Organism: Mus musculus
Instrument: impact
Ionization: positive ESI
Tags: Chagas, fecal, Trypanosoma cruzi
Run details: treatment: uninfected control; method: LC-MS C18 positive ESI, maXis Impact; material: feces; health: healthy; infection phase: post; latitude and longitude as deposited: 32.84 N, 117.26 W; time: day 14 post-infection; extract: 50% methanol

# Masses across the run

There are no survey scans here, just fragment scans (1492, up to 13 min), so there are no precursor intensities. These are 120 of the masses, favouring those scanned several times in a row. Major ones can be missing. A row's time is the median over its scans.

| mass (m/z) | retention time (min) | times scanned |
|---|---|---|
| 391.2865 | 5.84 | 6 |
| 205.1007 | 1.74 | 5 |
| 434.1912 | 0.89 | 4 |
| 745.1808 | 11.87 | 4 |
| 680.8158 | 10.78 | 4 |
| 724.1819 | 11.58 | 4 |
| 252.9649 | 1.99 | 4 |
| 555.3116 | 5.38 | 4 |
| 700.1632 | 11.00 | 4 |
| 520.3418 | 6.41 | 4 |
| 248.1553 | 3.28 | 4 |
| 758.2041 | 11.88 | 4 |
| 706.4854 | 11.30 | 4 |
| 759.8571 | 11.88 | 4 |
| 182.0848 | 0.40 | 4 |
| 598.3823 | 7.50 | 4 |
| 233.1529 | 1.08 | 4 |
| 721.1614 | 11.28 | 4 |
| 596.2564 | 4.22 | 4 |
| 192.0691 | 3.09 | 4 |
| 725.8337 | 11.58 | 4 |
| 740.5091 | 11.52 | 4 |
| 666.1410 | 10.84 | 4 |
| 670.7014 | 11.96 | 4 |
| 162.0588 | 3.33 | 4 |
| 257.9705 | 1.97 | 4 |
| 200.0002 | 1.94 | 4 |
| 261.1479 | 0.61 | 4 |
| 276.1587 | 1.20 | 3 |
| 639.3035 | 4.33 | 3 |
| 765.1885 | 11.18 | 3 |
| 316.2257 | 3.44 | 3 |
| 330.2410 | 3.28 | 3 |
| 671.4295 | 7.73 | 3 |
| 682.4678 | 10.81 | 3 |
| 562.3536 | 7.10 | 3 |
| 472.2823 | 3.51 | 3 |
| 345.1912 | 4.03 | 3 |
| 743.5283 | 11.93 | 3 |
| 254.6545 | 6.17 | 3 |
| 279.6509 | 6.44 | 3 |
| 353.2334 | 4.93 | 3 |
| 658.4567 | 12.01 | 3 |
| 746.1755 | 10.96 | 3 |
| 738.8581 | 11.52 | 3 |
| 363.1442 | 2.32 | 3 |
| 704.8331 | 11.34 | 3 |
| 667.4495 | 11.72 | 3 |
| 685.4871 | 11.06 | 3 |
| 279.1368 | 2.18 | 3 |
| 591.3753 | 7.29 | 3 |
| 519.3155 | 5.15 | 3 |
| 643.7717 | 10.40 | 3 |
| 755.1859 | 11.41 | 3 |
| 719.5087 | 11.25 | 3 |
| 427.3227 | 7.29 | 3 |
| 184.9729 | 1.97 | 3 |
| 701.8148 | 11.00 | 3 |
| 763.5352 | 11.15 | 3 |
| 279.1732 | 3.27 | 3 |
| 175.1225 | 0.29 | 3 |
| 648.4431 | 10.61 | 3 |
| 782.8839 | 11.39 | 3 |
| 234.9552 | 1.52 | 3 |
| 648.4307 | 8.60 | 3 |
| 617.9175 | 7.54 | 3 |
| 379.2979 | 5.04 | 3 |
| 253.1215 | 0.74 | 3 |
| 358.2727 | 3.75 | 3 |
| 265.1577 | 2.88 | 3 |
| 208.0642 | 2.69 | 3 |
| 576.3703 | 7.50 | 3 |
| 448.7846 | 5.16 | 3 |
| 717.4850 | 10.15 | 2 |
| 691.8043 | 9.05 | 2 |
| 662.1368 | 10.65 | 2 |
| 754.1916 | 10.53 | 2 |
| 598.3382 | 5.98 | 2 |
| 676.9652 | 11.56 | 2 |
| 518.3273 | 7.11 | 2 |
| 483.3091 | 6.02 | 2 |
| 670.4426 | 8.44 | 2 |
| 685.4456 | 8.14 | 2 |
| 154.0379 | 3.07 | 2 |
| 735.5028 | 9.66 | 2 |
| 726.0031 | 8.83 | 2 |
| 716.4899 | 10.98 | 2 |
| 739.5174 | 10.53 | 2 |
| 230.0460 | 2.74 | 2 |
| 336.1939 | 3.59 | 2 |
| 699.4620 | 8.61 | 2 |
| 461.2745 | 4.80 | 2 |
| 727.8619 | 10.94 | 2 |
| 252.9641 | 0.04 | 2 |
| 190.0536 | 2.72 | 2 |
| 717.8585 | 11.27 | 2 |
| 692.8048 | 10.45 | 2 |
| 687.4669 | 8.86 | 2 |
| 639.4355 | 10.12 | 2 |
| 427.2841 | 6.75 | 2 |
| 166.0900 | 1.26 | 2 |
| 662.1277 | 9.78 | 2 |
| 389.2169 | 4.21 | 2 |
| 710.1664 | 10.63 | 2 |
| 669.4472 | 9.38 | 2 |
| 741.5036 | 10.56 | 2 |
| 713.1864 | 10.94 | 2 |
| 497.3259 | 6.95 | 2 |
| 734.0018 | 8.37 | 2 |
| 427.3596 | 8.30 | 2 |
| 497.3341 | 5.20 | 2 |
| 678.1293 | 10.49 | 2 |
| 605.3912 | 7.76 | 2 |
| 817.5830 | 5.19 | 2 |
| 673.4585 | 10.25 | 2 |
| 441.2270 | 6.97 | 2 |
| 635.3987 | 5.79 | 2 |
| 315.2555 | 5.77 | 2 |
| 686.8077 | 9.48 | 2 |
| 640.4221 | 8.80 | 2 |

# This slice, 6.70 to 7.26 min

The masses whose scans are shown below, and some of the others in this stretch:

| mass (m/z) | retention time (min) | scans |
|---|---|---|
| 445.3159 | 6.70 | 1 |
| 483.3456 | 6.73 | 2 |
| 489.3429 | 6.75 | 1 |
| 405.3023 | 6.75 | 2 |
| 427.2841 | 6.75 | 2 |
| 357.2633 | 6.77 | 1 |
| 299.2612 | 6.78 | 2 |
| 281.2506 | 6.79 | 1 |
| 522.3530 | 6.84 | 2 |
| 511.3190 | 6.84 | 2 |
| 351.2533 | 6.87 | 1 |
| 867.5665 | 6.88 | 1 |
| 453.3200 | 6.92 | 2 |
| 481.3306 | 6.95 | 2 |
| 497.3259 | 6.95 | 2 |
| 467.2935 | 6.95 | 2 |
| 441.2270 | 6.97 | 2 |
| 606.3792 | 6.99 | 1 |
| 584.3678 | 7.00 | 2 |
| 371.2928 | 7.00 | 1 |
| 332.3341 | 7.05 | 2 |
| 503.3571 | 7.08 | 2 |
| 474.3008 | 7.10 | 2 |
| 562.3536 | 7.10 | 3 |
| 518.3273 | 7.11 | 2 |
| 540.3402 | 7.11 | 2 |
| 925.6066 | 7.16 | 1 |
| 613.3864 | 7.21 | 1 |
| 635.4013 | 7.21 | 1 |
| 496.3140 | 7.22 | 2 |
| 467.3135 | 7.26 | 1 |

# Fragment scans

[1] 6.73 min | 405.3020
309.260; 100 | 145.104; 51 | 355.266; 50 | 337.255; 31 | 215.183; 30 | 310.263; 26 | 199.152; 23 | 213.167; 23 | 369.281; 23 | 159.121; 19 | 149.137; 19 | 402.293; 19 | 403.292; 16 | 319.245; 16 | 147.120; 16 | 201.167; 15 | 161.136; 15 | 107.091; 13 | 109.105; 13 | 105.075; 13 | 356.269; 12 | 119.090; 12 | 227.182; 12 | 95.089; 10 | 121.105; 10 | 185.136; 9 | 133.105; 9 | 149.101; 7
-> The ion is C25H41O4+. This scan alone may not settle the call.

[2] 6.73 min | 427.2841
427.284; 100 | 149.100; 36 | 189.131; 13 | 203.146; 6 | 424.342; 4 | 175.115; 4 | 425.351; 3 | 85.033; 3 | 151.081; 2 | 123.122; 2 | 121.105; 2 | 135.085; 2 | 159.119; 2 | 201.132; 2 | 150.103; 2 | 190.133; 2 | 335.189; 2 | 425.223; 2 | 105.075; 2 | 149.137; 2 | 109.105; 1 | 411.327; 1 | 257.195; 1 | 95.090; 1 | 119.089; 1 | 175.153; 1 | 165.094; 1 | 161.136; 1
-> The ion is C25H40NaO4+. This ion alone may not settle the call.

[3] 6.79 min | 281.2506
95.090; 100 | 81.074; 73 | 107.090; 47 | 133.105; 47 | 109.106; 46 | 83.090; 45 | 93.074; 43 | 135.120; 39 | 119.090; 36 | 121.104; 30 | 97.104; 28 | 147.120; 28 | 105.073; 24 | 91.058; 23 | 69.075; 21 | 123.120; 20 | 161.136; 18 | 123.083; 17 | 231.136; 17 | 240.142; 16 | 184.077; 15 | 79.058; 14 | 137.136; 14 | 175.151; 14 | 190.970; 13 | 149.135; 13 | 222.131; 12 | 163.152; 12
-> Tentative composition C18H33O2+. Some main peaks are unassigned, so the spectrum may be mixed.

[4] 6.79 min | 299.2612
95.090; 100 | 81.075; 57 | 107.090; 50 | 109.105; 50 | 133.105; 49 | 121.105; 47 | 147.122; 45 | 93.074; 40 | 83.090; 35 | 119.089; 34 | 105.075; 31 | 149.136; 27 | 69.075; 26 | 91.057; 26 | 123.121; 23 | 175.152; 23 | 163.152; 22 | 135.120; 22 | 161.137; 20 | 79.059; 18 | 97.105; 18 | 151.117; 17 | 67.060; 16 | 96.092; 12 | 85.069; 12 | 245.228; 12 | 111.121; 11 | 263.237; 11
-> The ion is C18H35O3+. This scan alone may not settle the call. Some main peaks are unassigned, so the spectrum may be mixed.

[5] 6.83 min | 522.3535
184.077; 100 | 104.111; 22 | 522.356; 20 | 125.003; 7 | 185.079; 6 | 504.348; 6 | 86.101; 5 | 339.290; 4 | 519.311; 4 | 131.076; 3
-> The ion is C26H53NO7P+. Estimated probability 0.98. Class: Glycerophospholipids. This scan alone may not settle the call.
Peaks: 522.356 = precursor; 504.348 = C26H51NO6P+; 339.290 = C21H39O3+; 184.077 = C12H10NO+

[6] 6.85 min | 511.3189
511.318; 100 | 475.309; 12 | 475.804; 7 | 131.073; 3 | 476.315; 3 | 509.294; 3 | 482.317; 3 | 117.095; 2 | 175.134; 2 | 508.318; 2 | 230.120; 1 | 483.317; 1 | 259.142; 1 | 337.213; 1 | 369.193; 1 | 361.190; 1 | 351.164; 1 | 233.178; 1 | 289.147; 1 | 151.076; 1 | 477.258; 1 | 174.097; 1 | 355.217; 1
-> The ion is C26H49NaO6P+. This ion alone may not settle the call.

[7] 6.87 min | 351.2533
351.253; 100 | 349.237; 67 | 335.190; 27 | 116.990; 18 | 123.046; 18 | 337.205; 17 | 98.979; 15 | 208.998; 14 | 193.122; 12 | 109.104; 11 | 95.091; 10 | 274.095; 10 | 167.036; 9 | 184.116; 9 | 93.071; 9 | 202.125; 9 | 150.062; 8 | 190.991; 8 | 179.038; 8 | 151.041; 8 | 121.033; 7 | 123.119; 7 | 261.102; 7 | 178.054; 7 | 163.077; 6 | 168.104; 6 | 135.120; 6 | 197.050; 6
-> Tentative composition C19H36NaO4+. This ion alone may not settle the call.

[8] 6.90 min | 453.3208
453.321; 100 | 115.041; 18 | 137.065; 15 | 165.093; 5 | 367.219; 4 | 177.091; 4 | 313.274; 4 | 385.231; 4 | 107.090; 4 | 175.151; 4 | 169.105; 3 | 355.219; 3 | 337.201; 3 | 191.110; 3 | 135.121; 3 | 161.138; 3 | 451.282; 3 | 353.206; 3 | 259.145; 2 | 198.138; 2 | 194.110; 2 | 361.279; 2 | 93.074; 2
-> The ion is C24H46NaO6+. This scan alone may not settle the call.

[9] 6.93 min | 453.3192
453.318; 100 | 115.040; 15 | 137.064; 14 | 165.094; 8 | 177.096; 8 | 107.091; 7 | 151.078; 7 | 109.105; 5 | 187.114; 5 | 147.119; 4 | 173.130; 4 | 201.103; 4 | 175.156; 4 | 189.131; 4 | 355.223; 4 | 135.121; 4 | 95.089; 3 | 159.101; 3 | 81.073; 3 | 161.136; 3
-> The ion is C24H46NaO6+. This scan alone may not settle the call.

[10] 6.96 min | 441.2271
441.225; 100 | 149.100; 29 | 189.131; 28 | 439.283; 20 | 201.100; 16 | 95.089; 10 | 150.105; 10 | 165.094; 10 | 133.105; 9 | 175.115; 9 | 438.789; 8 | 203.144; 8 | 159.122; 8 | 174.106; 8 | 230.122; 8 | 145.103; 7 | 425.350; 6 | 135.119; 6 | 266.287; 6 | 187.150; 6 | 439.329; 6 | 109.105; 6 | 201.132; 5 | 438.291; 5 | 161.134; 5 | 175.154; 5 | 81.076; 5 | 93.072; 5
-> Tentative composition C24H34NaO6+. This scan alone may not settle the call.

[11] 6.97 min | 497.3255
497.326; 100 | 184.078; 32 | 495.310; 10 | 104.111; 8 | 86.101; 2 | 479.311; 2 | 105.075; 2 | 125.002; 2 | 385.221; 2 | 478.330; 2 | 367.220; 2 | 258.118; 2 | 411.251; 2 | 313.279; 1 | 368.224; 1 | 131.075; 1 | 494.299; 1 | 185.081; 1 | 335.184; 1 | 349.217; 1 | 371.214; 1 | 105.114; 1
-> Tentative composition C29H46NaO5+. This scan alone may not settle the call.

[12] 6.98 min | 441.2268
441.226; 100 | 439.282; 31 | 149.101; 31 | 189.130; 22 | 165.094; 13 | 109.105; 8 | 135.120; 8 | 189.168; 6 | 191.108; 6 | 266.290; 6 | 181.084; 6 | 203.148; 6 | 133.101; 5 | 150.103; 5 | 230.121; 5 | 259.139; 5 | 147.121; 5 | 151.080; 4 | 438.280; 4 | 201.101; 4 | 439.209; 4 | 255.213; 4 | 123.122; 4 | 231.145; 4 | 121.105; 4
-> The ion is C24H34NaO6+. This scan alone may not settle the call.

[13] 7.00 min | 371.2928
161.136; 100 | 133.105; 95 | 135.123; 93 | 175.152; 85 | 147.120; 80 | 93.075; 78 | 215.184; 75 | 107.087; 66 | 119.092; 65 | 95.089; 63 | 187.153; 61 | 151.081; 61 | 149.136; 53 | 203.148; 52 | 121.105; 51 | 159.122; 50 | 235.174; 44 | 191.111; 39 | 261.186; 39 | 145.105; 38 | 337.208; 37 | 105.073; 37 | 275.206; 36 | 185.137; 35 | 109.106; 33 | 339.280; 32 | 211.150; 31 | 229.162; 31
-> The ion is C25H39O2+.

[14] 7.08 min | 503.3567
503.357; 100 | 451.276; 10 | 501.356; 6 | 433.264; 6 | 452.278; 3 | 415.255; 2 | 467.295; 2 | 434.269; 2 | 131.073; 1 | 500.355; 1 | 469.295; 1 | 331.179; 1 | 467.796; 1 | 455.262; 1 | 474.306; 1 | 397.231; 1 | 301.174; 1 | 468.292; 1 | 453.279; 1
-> Tentative composition C25H52NaO8+. This ion alone may not settle the call.

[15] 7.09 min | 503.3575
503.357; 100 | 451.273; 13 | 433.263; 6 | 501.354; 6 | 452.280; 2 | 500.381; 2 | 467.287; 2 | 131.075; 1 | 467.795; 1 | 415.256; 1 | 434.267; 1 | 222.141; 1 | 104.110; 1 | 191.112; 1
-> Tentative composition C25H52NaO8+. This ion alone may not settle the call.

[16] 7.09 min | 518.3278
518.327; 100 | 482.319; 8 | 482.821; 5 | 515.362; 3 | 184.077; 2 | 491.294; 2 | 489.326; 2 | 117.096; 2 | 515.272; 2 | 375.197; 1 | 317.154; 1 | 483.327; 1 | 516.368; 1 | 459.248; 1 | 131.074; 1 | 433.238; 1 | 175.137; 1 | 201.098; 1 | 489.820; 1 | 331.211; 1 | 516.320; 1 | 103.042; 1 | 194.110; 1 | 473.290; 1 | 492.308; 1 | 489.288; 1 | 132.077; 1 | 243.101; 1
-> Tentative composition C26H49NO7P+. This scan alone may not settle the call.

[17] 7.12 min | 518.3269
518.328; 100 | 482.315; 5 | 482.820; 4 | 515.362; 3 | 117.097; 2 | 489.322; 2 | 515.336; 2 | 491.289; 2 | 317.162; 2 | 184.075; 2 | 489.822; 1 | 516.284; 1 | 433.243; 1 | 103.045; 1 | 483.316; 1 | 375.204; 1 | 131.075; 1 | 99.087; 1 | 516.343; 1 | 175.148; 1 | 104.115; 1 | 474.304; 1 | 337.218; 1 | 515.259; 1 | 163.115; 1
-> Tentative composition C26H49NO7P+. This scan alone may not settle the call.

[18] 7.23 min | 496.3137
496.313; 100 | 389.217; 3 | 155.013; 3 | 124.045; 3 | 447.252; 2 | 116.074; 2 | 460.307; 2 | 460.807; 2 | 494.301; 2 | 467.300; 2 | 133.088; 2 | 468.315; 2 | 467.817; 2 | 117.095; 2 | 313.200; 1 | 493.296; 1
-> Tentative composition C24H48O8P+. What was isolated is the M+1 isotope of that ion.

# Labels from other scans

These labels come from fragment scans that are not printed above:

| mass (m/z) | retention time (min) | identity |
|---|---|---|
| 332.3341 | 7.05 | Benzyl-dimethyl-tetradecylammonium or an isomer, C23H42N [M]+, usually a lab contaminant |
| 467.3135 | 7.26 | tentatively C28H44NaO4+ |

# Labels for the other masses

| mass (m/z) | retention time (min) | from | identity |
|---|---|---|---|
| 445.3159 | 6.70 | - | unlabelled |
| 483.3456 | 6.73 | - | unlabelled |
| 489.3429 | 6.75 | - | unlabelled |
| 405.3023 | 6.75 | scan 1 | probably C25H41O4+ |
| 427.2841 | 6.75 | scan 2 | probably C25H40NaO4+ |
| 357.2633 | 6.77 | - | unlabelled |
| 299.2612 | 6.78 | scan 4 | probably C18H35O3+ (the spectrum may be mixed) |
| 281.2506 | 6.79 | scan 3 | tentatively C18H33O2+ (the spectrum may be mixed) |
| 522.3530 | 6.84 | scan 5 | probably C26H53NO7P+ |
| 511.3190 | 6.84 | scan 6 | probably C26H49NaO6P+ |
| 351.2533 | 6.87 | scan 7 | tentatively C19H36NaO4+ |
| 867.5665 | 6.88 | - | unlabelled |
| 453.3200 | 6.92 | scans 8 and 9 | probably C24H46NaO6+ |
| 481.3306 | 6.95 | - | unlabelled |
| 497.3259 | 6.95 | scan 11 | tentatively C29H46NaO5+ |
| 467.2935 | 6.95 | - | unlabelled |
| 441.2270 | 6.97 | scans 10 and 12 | tentatively C24H34NaO6+ |
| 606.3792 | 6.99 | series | probably an ethoxylated polymer, in a series with steps of C2H4O |
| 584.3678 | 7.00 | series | probably an ethoxylated polymer, in a series with steps of C2H4O |
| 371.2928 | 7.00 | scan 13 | probably C25H39O2+ |
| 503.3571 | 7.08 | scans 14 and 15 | tentatively C25H52NaO8+ |
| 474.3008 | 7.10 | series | probably an ethoxylated polymer, in a series with steps of C2H4O |
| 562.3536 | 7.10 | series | probably an ethoxylated polymer, in a series with steps of C2H4O |
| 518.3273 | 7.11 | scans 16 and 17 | tentatively C26H49NO7P+, in a PEG-type series, so probably a contaminant |
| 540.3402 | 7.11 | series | probably an ethoxylated polymer, in a series with steps of C2H4O |
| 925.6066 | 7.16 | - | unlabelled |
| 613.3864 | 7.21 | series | probably an ethoxylated polymer, in a series with steps of C2H4O |
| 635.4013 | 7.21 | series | probably an ethoxylated polymer, in a series with steps of C2H4O |
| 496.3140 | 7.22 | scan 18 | perhaps an isotope peak of C24H48O8P+, in a PEG-type series, so probably a contaminant |